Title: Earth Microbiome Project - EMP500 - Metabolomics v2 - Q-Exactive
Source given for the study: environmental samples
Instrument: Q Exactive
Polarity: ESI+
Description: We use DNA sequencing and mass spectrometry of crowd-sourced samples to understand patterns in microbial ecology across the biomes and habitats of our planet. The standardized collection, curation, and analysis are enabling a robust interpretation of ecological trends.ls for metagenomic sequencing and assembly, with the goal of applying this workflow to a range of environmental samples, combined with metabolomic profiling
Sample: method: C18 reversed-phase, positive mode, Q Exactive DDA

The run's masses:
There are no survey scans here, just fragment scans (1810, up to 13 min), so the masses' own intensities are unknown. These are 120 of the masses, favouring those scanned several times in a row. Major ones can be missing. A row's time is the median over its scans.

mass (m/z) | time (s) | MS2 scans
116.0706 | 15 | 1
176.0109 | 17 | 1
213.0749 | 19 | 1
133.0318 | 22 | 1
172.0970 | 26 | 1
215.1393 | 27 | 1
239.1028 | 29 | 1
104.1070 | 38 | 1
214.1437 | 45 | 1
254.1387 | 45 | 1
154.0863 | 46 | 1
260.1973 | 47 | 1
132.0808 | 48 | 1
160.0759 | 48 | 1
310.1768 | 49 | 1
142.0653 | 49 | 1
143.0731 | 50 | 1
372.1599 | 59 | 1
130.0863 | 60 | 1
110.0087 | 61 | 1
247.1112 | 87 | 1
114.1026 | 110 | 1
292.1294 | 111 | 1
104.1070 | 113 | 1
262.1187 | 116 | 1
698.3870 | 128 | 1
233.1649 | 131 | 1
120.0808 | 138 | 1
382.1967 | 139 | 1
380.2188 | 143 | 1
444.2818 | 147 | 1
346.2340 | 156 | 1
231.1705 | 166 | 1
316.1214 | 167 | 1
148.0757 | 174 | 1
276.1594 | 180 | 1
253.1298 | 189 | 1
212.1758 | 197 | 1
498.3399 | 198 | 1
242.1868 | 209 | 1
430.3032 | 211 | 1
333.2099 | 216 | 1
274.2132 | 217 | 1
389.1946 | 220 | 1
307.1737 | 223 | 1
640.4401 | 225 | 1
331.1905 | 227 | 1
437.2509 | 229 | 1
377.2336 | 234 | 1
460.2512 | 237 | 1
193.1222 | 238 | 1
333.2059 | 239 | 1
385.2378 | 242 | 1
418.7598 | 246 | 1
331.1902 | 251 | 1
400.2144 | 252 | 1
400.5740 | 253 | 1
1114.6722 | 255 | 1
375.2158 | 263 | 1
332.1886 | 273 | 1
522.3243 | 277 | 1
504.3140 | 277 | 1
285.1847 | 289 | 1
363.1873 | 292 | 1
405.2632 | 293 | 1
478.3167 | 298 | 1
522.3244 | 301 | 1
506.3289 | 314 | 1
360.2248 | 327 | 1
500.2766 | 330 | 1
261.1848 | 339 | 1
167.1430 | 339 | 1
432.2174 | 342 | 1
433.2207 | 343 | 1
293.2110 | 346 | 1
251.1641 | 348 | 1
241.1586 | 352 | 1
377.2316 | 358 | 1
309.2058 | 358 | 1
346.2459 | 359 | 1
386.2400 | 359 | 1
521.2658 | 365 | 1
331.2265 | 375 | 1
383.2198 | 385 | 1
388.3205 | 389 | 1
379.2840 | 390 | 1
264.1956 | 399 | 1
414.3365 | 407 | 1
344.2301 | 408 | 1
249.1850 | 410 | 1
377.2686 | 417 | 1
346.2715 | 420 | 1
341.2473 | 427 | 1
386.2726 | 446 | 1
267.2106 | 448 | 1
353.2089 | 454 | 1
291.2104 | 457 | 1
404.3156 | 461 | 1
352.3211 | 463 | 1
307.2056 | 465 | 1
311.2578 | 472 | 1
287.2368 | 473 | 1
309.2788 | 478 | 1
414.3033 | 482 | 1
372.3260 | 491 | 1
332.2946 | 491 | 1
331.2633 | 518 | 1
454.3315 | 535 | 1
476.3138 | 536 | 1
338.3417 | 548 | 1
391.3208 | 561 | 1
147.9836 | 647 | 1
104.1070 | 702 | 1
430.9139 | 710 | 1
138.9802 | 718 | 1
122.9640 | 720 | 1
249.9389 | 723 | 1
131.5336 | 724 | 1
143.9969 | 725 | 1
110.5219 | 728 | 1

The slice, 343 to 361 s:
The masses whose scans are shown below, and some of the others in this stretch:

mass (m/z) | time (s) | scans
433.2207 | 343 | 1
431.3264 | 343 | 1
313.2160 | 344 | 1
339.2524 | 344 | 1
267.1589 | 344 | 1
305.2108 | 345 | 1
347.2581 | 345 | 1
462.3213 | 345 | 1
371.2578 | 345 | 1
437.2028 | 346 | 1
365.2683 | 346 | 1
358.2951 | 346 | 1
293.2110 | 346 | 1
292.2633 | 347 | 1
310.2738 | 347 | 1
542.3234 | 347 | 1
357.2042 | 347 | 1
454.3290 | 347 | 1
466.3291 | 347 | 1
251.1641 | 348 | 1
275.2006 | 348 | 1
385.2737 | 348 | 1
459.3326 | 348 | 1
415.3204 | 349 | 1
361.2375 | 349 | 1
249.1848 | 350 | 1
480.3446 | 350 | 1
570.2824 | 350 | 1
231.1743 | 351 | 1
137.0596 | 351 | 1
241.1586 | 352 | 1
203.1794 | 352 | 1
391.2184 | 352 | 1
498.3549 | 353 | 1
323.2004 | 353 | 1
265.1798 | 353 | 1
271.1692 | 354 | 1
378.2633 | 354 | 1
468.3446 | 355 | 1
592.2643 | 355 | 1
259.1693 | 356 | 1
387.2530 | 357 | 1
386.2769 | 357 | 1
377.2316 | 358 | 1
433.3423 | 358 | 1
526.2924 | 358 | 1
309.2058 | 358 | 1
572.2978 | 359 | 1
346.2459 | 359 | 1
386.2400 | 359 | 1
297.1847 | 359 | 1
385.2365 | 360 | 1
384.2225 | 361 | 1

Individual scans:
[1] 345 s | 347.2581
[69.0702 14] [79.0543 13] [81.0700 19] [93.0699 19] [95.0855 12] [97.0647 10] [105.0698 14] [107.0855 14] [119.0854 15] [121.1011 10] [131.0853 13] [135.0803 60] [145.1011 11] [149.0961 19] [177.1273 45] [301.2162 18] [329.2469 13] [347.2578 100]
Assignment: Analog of 5-(1,2,4a,5-tetramethyl-7-oxo-3,4,8,8a-tetrahydro-2H-naphthalen-1-yl)-3-methylpentanoic acid (CC1=CC(=O)CC2C1(C)CCC(C)C2(C)CCC(C)CC(=O)O); mass difference +26.0157, +C2H2. Ion C22H35O3+, neutral C22H34O3. The link is tentative.
Peak assignments:
m/z 69.0702 C5H9+
m/z 79.0543 C6H7+
m/z 81.0700 C6H9+
m/z 93.0699 C7H9+
m/z 95.0855 C7H11+
m/z 97.0647 C6H9O+
m/z 105.0698 C8H9+
m/z 107.0855 C8H11+
m/z 119.0854 C9H11+
m/z 121.1011 C9H13+
m/z 131.0853 C10H11+
m/z 135.0803 C9H11O+
m/z 145.1011 C11H13+
m/z 149.0961 C10H13O+
m/z 177.1273 C12H17O+
m/z 347.2578 precursor

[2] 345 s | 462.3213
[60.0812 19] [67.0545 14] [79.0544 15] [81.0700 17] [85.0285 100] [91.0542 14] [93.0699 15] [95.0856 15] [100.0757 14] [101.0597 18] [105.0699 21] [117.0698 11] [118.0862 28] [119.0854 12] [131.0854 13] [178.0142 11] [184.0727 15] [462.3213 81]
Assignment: Composition C27H44NO5+; not identified further. (p = 1.00).
Peak assignments:
m/z 60.0812 C3H10N+
m/z 67.0545 C5H7+
m/z 79.0544 C6H7+
m/z 81.0700 C6H9+
m/z 85.0285 C4H5O2+
m/z 91.0542 C7H7+
m/z 93.0699 C7H9+
m/z 95.0856 C7H11+
m/z 100.0757 C5H10NO+
m/z 101.0597 C5H9O2+
m/z 105.0699 C8H9+
m/z 117.0698 C9H9+
m/z 118.0862 C5H12NO2+
m/z 119.0854 C9H11+
m/z 131.0854 C10H11+
m/z 462.3213 precursor

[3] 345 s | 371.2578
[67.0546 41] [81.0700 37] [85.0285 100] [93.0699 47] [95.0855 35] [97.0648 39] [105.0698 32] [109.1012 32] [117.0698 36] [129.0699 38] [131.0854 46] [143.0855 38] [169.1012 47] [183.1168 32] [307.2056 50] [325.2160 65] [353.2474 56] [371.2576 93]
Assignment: Tentatively the lipid FA 22:6;O2 ethyl ester (C24H36O4, [M+H-H2O]+). (p = 0.51).
Peak assignments:
m/z 67.0546 C5H7+
m/z 81.0700 C6H9+
m/z 85.0285 C4H5O2+
m/z 93.0699 C7H9+
m/z 95.0855 C7H11+
m/z 97.0648 C6H9O+
m/z 105.0698 C8H9+
m/z 109.1012 C8H13+
m/z 117.0698 C9H9+
m/z 129.0699 C10H9+
m/z 131.0854 C10H11+
m/z 143.0855 C11H11+
m/z 169.1012 C13H13+
m/z 183.1168 C14H15+
m/z 307.2056 C22H27O+
m/z 325.2160 C22H29O2+ (C2H6O lost)
m/z 353.2474 C24H33O2+ (H2O lost)
m/z 371.2576 precursor

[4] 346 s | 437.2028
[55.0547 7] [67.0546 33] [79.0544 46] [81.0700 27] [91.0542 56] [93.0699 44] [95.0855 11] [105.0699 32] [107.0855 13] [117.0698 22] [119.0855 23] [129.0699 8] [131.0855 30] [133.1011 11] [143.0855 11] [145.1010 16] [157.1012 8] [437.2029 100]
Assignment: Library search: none. Ranked ion formulas (unconfirmed): C19H33O11+, score 0.41. Small ions: 157.1012 C12H13+, 145.1010 C11H13+, 143.0855 C11H11+, 133.1011 C10H13+, 131.0855 C10H11+, 129.0699 C10H9+, 119.0855 C9H11+, 117.0698 C9H9+, 107.0855 C8H11+, 105.0699 C8H9+, 95.0855 C7H11+, 93.0699 C7H9+, 91.0542 C7H7+, 81.0700 C6H9+, 79.0544 C6H7+, 67.0546 C5H7+, 55.0547 C4H7+. Often a marker: 91.0542 (benzyl or tropylium); isomers are possible.

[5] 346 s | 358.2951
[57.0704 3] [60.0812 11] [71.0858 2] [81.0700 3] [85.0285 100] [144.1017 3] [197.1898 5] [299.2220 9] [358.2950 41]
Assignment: Lipid: CAR 13:0 (C20H39NO4, [M+H]+).
Peak assignments:
m/z 60.0812 C3H10N+
m/z 85.0285 C4H5O2+
m/z 197.1898 C13H25O+
m/z 299.2220 C17H31O4+ (C3H9N lost)
m/z 358.2950 precursor

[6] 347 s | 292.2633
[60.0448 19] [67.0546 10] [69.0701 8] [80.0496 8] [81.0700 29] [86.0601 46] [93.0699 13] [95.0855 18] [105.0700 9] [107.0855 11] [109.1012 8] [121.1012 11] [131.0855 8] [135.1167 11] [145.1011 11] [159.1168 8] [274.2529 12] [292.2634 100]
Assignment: Composition C19H34NO+; not identified further. (p = 0.92).
Peak assignments:
m/z 60.0448 C2H6NO+
m/z 67.0546 C5H7+
m/z 69.0701 C5H9+
m/z 80.0496 C5H6N+
m/z 81.0700 C6H9+
m/z 86.0601 C4H8NO+
m/z 93.0699 C7H9+
m/z 95.0855 C7H11+
m/z 105.0700 C8H9+
m/z 107.0855 C8H11+
m/z 109.1012 C8H13+
m/z 121.1012 C9H13+
m/z 131.0855 C10H11+
m/z 135.1167 C10H15+
m/z 145.1011 C11H13+
m/z 159.1168 C12H15+
m/z 274.2529 C19H32N+ (H2O lost)
m/z 292.2634 precursor

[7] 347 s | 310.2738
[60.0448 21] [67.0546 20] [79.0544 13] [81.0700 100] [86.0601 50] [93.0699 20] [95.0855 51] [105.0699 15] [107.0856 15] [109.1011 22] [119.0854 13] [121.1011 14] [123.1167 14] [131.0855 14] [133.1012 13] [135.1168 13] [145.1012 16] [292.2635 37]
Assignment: Composition C19H36NO2+; not identified further. (p = 1.00).
Peak assignments:
m/z 60.0448 C2H6NO+
m/z 67.0546 C5H7+
m/z 79.0544 C6H7+
m/z 81.0700 C6H9+
m/z 86.0601 C4H8NO+
m/z 93.0699 C7H9+
m/z 95.0855 C7H11+
m/z 105.0699 C8H9+
m/z 107.0856 C8H11+
m/z 109.1011 C8H13+
m/z 119.0854 C9H11+
m/z 121.1011 C9H13+
m/z 123.1167 C9H15+
m/z 131.0855 C10H11+
m/z 133.1012 C10H13+
m/z 135.1168 C10H15+
m/z 145.1012 C11H13+
m/z 292.2635 C19H34NO+ (H2O lost)

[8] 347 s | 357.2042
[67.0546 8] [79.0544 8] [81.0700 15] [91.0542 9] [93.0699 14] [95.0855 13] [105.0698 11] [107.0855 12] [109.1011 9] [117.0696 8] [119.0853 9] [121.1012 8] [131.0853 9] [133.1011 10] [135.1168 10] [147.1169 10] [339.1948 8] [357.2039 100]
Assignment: Composition C22H29O4+; not identified further. (p = 0.99).
Peak assignments:
m/z 67.0546 C5H7+
m/z 79.0544 C6H7+
m/z 81.0700 C6H9+
m/z 91.0542 C7H7+
m/z 93.0699 C7H9+
m/z 95.0855 C7H11+
m/z 105.0698 C8H9+
m/z 107.0855 C8H11+
m/z 109.1011 C8H13+
m/z 117.0696 C9H9+
m/z 119.0853 C9H11+
m/z 121.1012 C9H13+
m/z 131.0853 C10H11+
m/z 133.1011 C10H13+
m/z 135.1168 C10H15+
m/z 147.1169 C11H15+
m/z 339.1948 C22H27O3+ (H2O lost)
m/z 357.2039 precursor

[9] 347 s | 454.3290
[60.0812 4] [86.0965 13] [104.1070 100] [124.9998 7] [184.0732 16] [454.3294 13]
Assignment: Likely the lipid LPC O-14:0 (C22H48NO6P, [M+H]+). (p = 0.81).
Peak assignments:
m/z 60.0812 C3H10N+
m/z 86.0965 C5H12N+
m/z 104.1070 C5H14NO+
m/z 124.9998 C2H6O4P+
m/z 184.0732 C5H15NO4P+
m/z 454.3294 precursor

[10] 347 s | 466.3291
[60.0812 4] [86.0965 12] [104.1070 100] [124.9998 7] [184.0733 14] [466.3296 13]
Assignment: Tentatively the lipid LPC O-15:1 (C23H48NO6P, [M+H]+). (p = 0.67).
Peak assignments:
m/z 60.0812 C3H10N+
m/z 86.0965 C5H12N+
m/z 104.1070 C5H14NO+
m/z 124.9998 C2H6O4P+
m/z 184.0733 C5H15NO4P+
m/z 466.3296 precursor

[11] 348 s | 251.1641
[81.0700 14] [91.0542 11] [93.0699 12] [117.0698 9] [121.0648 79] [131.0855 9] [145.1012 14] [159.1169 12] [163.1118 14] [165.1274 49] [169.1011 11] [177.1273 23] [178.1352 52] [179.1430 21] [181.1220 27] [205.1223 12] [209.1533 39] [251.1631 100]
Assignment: Composition C15H23O3+; not identified further. (p = 0.99).
Peak assignments:
m/z 81.0700 C6H9+
m/z 91.0542 C7H7+
m/z 93.0699 C7H9+
m/z 117.0698 C9H9+
m/z 121.0648 C8H9O+
m/z 131.0855 C10H11+
m/z 145.1012 C11H13+
m/z 159.1169 C12H15+ (C3H8O3 lost)
m/z 163.1118 C11H15O+ (C4H8O2 lost)
m/z 165.1274 C11H17O+ (C4H6O2 lost)
m/z 169.1011 C13H13+
m/z 177.1273 C12H17O+ (C3H6O2 lost)
m/z 178.1352 C12H18O+•
m/z 179.1430 C12H19O+ (C3H4O2 lost)
m/z 181.1220 C11H17O2+ (C4H6O lost)
m/z 205.1223 C13H17O2+ (C2H6O lost)
m/z 209.1533 C13H21O2+ (C2H2O lost)
m/z 251.1631 precursor

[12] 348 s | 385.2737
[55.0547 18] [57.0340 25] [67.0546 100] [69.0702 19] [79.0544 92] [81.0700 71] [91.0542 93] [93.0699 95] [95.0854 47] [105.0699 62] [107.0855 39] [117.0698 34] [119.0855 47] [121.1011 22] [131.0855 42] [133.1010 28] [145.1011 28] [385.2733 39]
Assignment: Composition C25H37O3+; not identified further. (p = 0.99).
Peak assignments:
m/z 55.0547 C4H7+
m/z 57.0340 C3H5O+
m/z 67.0546 C5H7+
m/z 69.0702 C5H9+
m/z 79.0544 C6H7+
m/z 81.0700 C6H9+
m/z 91.0542 C7H7+
m/z 93.0699 C7H9+
m/z 95.0854 C7H11+
m/z 105.0699 C8H9+
m/z 107.0855 C8H11+
m/z 117.0698 C9H9+
m/z 119.0855 C9H11+
m/z 121.1011 C9H13+
m/z 131.0855 C10H11+
m/z 133.1010 C10H13+
m/z 145.1011 C11H13+
m/z 385.2733 precursor

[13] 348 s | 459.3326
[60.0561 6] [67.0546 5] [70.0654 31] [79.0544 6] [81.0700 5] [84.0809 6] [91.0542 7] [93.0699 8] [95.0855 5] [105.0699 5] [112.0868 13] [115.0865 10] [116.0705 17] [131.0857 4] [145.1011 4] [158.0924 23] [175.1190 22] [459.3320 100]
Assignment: [M+H]+ of FA 20:5 amide of arginine, C26H42N4O3; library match, given at the level the spectrum supports. (N-acyl amide).
Peak assignments:
m/z 67.0546 C5H7+
m/z 70.0654 C4H8N+
m/z 79.0544 C6H7+
m/z 81.0700 C6H9+
m/z 91.0542 C7H7+
m/z 93.0699 C7H9+
m/z 95.0855 C7H11+
m/z 105.0699 C8H9+
m/z 112.0868 C5H10N3+
m/z 115.0865 C5H11N2O+
m/z 116.0705 C5H10NO2+
m/z 131.0857 C10H11+
m/z 145.1011 C11H13+
m/z 158.0924 C6H12N3O2+
m/z 175.1190 C6H15N4O2+
m/z 459.3320 precursor

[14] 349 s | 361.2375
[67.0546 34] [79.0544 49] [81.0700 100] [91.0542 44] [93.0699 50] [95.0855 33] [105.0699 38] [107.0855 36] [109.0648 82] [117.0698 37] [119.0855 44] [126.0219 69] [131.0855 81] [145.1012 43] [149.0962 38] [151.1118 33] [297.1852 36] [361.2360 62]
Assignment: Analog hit: 7-hydroxy-1,4a-dimethyl-9-oxo-7-propan-2-yl-2,3,4,4b,5,6,10,10a-octahydrophenanthrene-1-carboxylic acid | CC(C)C1(O)C=C2C(=O)CC3C(C)(C(=O)O)CCCC3(C)C2CC1 | [M+H]+ | delta +26.0157 | +C2H2. So [M+H]+ of C22H32O4. The formula is firmer than the structure.
Peak assignments:
m/z 67.0546 C5H7+
m/z 79.0544 C6H7+
m/z 81.0700 C6H9+
m/z 91.0542 C7H7+
m/z 93.0699 C7H9+
m/z 95.0855 C7H11+
m/z 105.0699 C8H9+
m/z 107.0855 C8H11+
m/z 109.0648 C7H9O+
m/z 117.0698 C9H9+
m/z 119.0855 C9H11+
m/z 131.0855 C10H11+
m/z 145.1012 C11H13+
m/z 149.0962 C10H13O+
m/z 361.2360 precursor

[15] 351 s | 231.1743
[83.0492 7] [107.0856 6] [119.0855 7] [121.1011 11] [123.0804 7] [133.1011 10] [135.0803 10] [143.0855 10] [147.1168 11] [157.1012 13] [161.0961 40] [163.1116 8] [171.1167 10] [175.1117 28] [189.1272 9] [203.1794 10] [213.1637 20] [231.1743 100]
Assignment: Composition C16H23O+; not identified further. (p = 1.00).
Peak assignments:
m/z 83.0492 C5H7O+
m/z 107.0856 C8H11+
m/z 119.0855 C9H11+
m/z 121.1011 C9H13+
m/z 123.0804 C8H11O+
m/z 133.1011 C10H13+ (C6H10O lost)
m/z 135.0803 C9H11O+ (C7H12 lost)
m/z 143.0855 C11H11+ (C5H12O lost)
m/z 147.1168 C11H15+ (C5H8O lost)
m/z 157.1012 C12H13+ (C4H10O lost)
m/z 161.0961 C11H13O+ (C5H10 lost)
m/z 163.1116 C11H15O+ (C5H8 lost)
m/z 171.1167 C13H15+ (C3H8O lost)
m/z 175.1117 C12H15O+ (C4H8 lost)
m/z 189.1272 C13H17O+ (C3H6 lost)
m/z 203.1794 C15H23+ (CO lost)
m/z 213.1637 C16H21+ (H2O lost)
m/z 231.1743 precursor

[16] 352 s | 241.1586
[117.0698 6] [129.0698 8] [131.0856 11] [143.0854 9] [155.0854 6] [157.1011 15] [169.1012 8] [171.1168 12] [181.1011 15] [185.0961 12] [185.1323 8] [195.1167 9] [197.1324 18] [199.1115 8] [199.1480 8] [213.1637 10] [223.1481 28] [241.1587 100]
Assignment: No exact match. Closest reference: 8a-methyl-3,5-dimethylidene-dodecahydronaphtho[2,3-b]furan-2-one, C=C1C(=O)OC2CC3(C)CCCC(=C)C3CC12 ([M+H-H2O]+ 215.1430), shifted by +26.0157 (+C2H2). Ion formula C17H21O+. Probably C2H2 more (two carbons and a double bond); the site is not known. The link is tentative.
Peak assignments:
m/z 117.0698 C9H9+
m/z 129.0698 C10H9+
m/z 131.0856 C10H11+
m/z 143.0854 C11H11+ (C6H10O lost)
m/z 155.0854 C12H11+ (C5H10O lost)
m/z 157.1011 C12H13+ (C5H8O lost)
m/z 169.1012 C13H13+ (C4H8O lost)
m/z 171.1168 C13H15+ (C4H6O lost)
m/z 181.1011 C14H13+ (C3H8O lost)
m/z 185.0961 C13H13O+ (C4H8 lost)
m/z 185.1323 C14H17+ (C3H4O lost)
m/z 195.1167 C15H15+ (C2H6O lost)
m/z 197.1324 C15H17+ (C2H4O lost)
m/z 199.1115 C14H15O+ (C3H6 lost)
m/z 199.1480 C15H19+ (C2H2O lost)
m/z 213.1637 C16H21+ (CO lost)
m/z 223.1481 C17H19+ (H2O lost)
m/z 241.1587 precursor

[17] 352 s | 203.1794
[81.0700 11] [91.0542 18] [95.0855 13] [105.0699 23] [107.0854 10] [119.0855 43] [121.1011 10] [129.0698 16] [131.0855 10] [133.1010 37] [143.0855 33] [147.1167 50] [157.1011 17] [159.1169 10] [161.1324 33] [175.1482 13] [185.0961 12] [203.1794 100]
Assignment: Composition C15H23+; not identified further. (p = 1.00).
Peak assignments:
m/z 81.0700 C6H9+
m/z 91.0542 C7H7+
m/z 95.0855 C7H11+
m/z 105.0699 C8H9+ (C7H14 lost)
m/z 107.0854 C8H11+ (C7H12 lost)
m/z 119.0855 C9H11+ (C6H12 lost)
m/z 121.1011 C9H13+ (C6H10 lost)
m/z 131.0855 C10H11+ (C5H12 lost)
m/z 133.1010 C10H13+ (C5H10 lost)
m/z 147.1167 C11H15+ (C4H8 lost)
m/z 159.1169 C12H15+ (C3H8 lost)
m/z 161.1324 C12H17+ (C3H6 lost)
m/z 175.1482 C13H19+ (C2H4 lost)
m/z 203.1794 precursor

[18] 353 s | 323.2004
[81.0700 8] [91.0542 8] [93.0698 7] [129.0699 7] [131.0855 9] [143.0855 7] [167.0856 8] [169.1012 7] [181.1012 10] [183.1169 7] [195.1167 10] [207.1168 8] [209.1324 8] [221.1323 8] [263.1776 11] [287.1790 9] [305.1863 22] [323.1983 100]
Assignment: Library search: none. No formula scored well. Losses from the precursor: 2 H2O to 287.1790. Small ions: 169.1012 C13H13+, 143.0855 C11H11+, 131.0855 C10H11+, 129.0699 C10H9+, 93.0698 C7H9+, 91.0542 C7H7+, 81.0700 C6H9+. Often a marker: 91.0542 (benzyl or tropylium); isomers are possible.

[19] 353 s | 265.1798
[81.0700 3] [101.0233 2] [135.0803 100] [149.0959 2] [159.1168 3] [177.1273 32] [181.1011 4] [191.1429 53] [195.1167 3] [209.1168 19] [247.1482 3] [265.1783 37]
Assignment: Composition C16H25O3+; not identified further. (p = 0.99).
Structure candidates, most likely first:
CCCCCC1(O)C(C)=C(C)C(=O)C1CC(=O)OCC as [M+H-H2O]+ (8%)
CCOC(=O)C12CC13C(C)(C)CCCC3(C)CC2=O as [M+H]+ (4%)
none of these (88%)
Peak assignments:
m/z 135.0803 C9H11O+
m/z 177.1273 C12H17O+ (C4H8O2 lost)
m/z 181.1011 C14H13+
m/z 191.1429 C13H19O+ (C3H6O2 lost)
m/z 209.1168 C12H17O3+ (C4H8 lost)
m/z 265.1783 precursor

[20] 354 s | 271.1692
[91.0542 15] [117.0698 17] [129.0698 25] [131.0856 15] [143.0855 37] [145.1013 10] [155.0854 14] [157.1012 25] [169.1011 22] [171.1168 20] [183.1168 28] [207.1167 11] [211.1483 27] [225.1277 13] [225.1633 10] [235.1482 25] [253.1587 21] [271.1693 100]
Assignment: Composition C18H23O2+; not identified further. (p = 1.00).
Peak assignments:
m/z 91.0542 C7H7+
m/z 117.0698 C9H9+
m/z 129.0698 C10H9+
m/z 131.0856 C10H11+
m/z 143.0855 C11H11+
m/z 145.1013 C11H13+
m/z 155.0854 C12H11+
m/z 157.1012 C12H13+
m/z 169.1011 C13H13+
m/z 171.1168 C13H15+
m/z 183.1168 C14H15+ (C4H8O2 lost)
m/z 207.1167 C16H15+
m/z 211.1483 C16H19+ (C2H4O2 lost)
m/z 225.1277 C16H17O+ (C2H6O lost)
m/z 225.1633 C17H21+ (CH2O2 lost)
m/z 235.1482 C18H19+ (2 H2O lost)
m/z 253.1587 C18H21O+ (H2O lost)
m/z 271.1693 precursor

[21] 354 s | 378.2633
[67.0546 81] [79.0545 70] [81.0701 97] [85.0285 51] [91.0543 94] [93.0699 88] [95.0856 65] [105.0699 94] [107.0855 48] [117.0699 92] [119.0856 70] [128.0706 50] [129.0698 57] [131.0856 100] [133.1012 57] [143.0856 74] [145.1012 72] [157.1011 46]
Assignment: Elutes with scan 14, and the two masses fit one molecule, C22H32O4, as [M+H]+ there and [M+NH4]+ here. So this ion is probably C22H36NO4+.
Peak assignments:
m/z 67.0546 C5H7+
m/z 79.0545 C6H7+
m/z 81.0701 C6H9+
m/z 85.0285 C4H5O2+
m/z 91.0543 C7H7+
m/z 93.0699 C7H9+
m/z 95.0856 C7H11+
m/z 105.0699 C8H9+
m/z 107.0855 C8H11+
m/z 117.0699 C9H9+
m/z 119.0856 C9H11+
m/z 129.0698 C10H9+
m/z 131.0856 C10H11+
m/z 133.1012 C10H13+
m/z 143.0856 C11H11+
m/z 145.1012 C11H13+
m/z 157.1011 C12H13+

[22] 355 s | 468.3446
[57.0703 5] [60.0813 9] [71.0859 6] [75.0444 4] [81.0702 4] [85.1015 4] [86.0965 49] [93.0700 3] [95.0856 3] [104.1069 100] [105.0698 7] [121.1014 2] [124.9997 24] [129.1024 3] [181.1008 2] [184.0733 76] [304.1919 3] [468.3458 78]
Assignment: Likely the lipid LPC O-15:0 (C23H50NO6P, [M+H]+). (p = 0.71).
Peak assignments:
m/z 57.0703 C4H9+
m/z 60.0813 C3H10N+
m/z 71.0859 C5H11+
m/z 81.0702 C6H9+
m/z 85.1015 C6H13+
m/z 86.0965 C5H12N+
m/z 104.1069 C5H14NO+
m/z 105.0698 C8H9+
m/z 124.9997 C2H6O4P+
m/z 184.0733 C5H15NO4P+
m/z 468.3458 precursor

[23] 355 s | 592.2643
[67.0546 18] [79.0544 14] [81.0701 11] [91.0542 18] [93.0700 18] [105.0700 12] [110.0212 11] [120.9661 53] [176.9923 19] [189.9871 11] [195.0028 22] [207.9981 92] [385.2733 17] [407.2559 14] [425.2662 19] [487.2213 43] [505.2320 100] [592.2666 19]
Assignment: Likely the lipid LPS 22:6 (C28H44NO9P, [M+Na]+). (p = 0.76).
Peak assignments:
m/z 67.0546 C5H7+
m/z 79.0544 C6H7+
m/z 81.0701 C6H9+
m/z 91.0542 C7H7+
m/z 93.0700 C7H9+
m/z 105.0700 C8H9+
m/z 110.0212 C3H5NNaO2+
m/z 176.9923 C3H7NaO5P+
m/z 189.9871 C3H6NNaO5P+
m/z 195.0028 C3H9NaO6P+
m/z 207.9981 C3H8NNaO6P+
m/z 385.2733 C25H37O3+
m/z 487.2213 C25H37NaO6P+
m/z 505.2320 C25H39NaO7P+ (C3H5NO2 lost)
m/z 592.2666 precursor

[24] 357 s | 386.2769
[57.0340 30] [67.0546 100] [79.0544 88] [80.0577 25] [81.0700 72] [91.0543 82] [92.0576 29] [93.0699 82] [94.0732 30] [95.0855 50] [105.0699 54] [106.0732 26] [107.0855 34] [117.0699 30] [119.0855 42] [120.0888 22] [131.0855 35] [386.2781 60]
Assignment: Composition C25H37O3+; not identified further. What was isolated is the M+1 isotope of that ion. (p = 0.95)

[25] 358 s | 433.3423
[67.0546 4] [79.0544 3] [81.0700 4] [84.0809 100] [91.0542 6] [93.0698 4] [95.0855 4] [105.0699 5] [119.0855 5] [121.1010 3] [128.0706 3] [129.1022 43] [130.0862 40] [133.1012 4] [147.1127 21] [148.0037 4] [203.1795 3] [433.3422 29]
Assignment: FA 20:4 amide of lysine, C26H44N2O3, [M+H]+ (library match). Belongs to N-acyl amide.
Peak assignments:
m/z 67.0546 C5H7+
m/z 79.0544 C6H7+
m/z 81.0700 C6H9+
m/z 84.0809 C5H10N+
m/z 91.0542 C7H7+
m/z 93.0698 C7H9+
m/z 95.0855 C7H11+
m/z 105.0699 C8H9+
m/z 119.0855 C9H11+
m/z 121.1010 C9H13+
m/z 128.0706 C6H10NO2+
m/z 129.1022 C6H13N2O+
m/z 130.0862 C6H12NO2+
m/z 133.1012 C10H13+
m/z 147.1127 C6H15N2O2+
m/z 203.1795 C15H23+
m/z 433.3422 precursor

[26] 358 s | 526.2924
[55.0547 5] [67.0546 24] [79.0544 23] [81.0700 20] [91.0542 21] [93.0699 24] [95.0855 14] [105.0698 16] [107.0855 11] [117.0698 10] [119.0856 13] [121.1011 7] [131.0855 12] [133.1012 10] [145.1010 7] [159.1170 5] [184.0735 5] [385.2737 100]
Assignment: LPE 22:6, C27H44NO7P, [M+H]+; lysophosphatidylethanolamine by its class-specific fragments.
Peak assignments:
m/z 55.0547 C4H7+
m/z 67.0546 C5H7+
m/z 79.0544 C6H7+
m/z 81.0700 C6H9+
m/z 91.0542 C7H7+
m/z 93.0699 C7H9+
m/z 95.0855 C7H11+
m/z 105.0698 C8H9+
m/z 107.0855 C8H11+
m/z 117.0698 C9H9+
m/z 119.0856 C9H11+
m/z 121.1011 C9H13+
m/z 131.0855 C10H11+
m/z 133.1012 C10H13+
m/z 145.1010 C11H13+
m/z 159.1170 C12H15+
m/z 385.2737 C25H37O3+

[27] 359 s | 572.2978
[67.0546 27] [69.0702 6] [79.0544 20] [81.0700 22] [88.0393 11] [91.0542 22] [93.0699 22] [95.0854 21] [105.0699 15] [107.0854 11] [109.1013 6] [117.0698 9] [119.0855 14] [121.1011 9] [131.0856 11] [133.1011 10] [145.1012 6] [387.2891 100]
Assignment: Tentatively the lipid LPS 22:5 (C28H46NO9P, [M+H]+). (p = 0.54).
Peak assignments:
m/z 67.0546 C5H7+
m/z 69.0702 C5H9+
m/z 79.0544 C6H7+
m/z 81.0700 C6H9+
m/z 88.0393 C3H6NO2+
m/z 91.0542 C7H7+
m/z 93.0699 C7H9+
m/z 95.0854 C7H11+
m/z 105.0699 C8H9+
m/z 107.0854 C8H11+
m/z 109.1013 C8H13+
m/z 117.0698 C9H9+
m/z 119.0855 C9H11+
m/z 121.1011 C9H13+
m/z 131.0856 C10H11+
m/z 133.1011 C10H13+
m/z 145.1012 C11H13+
m/z 387.2891 C25H39O3+

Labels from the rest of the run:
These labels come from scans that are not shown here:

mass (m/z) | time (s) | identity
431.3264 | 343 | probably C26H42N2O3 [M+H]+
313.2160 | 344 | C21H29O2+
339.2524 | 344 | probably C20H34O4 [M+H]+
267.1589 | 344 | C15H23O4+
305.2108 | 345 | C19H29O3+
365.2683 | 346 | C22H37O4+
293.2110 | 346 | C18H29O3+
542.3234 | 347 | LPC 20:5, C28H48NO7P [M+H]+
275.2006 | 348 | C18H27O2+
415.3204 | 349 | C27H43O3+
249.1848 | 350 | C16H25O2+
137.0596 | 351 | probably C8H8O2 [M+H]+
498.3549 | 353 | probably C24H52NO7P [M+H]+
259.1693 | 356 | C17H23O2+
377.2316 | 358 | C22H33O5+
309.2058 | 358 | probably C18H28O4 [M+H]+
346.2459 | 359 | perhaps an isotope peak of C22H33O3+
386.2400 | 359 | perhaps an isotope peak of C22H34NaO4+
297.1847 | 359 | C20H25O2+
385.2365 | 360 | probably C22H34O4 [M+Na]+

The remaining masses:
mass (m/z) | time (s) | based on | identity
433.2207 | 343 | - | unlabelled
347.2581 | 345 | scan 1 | C22H35O3+
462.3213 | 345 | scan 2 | C27H44NO5+
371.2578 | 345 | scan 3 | tentatively FA 22:6;O2 ethyl ester, C24H36O4 [M+H-H2O]+
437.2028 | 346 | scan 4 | unlabelled
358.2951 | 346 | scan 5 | CAR 13:0, C20H39NO4 [M+H]+
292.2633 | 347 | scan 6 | C19H34NO+
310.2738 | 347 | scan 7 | C19H36NO2+
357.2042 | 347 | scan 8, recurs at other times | C22H29O4+ (perhaps background, or a peak's tail)
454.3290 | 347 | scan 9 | likely LPC O-14:0, C22H48NO6P [M+H]+
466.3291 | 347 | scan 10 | tentatively LPC O-15:1, C23H48NO6P [M+H]+
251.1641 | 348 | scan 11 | C15H23O3+
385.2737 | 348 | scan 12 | C25H37O3+
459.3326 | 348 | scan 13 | putatively FA 20:5 amide of arginine, C26H42N4O3 [M+H]+
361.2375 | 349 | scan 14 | probably C22H32O4 [M+H]+
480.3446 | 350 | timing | probably [M+H-H2O]+ of the molecule that gives 498.3549 (C24H52NO7P)
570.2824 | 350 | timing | probably [M+H]+ of the molecule that gives 592.2643 (likely LPS 22:6)
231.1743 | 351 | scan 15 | C16H23O+
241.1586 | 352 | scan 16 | C17H21O+
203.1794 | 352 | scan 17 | C15H23+
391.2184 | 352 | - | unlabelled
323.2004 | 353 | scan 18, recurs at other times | unlabelled (perhaps background, or a peak's tail)
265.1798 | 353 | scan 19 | C16H25O3+
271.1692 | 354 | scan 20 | C18H23O2+
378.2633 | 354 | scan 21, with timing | probably [M+NH4]+ of the molecule that gives 361.2375 (C22H32O4)
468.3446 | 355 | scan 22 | likely LPC O-15:0, C23H50NO6P [M+H]+
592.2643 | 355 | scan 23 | likely LPS 22:6, C28H44NO9P [M+Na]+
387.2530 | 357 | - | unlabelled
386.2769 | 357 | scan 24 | perhaps an isotope peak of C25H37O3+
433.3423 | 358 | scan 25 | putatively FA 20:4 amide of lysine, C26H44N2O3 [M+H]+
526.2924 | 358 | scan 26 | LPE 22:6, C27H44NO7P [M+H]+
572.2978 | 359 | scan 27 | tentatively LPS 22:5, C28H46NO9P [M+H]+
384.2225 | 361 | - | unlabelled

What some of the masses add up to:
- At 349 s, 2 masses probably come from one molecule, C22H32O4: 361.2375 [M+H]+ and 378.2633 [M+NH4]+.
- At 353 s, 2 masses probably come from one molecule, C24H52NO7P: 498.3549 [M+H]+ and 480.3446 [M+H-H2O]+.
- At 355 s, 2 masses probably come from one molecule, likely LPS 22:6 (C28H44NO9P): 592.2643 [M+Na]+ and 570.2824 [M+H]+.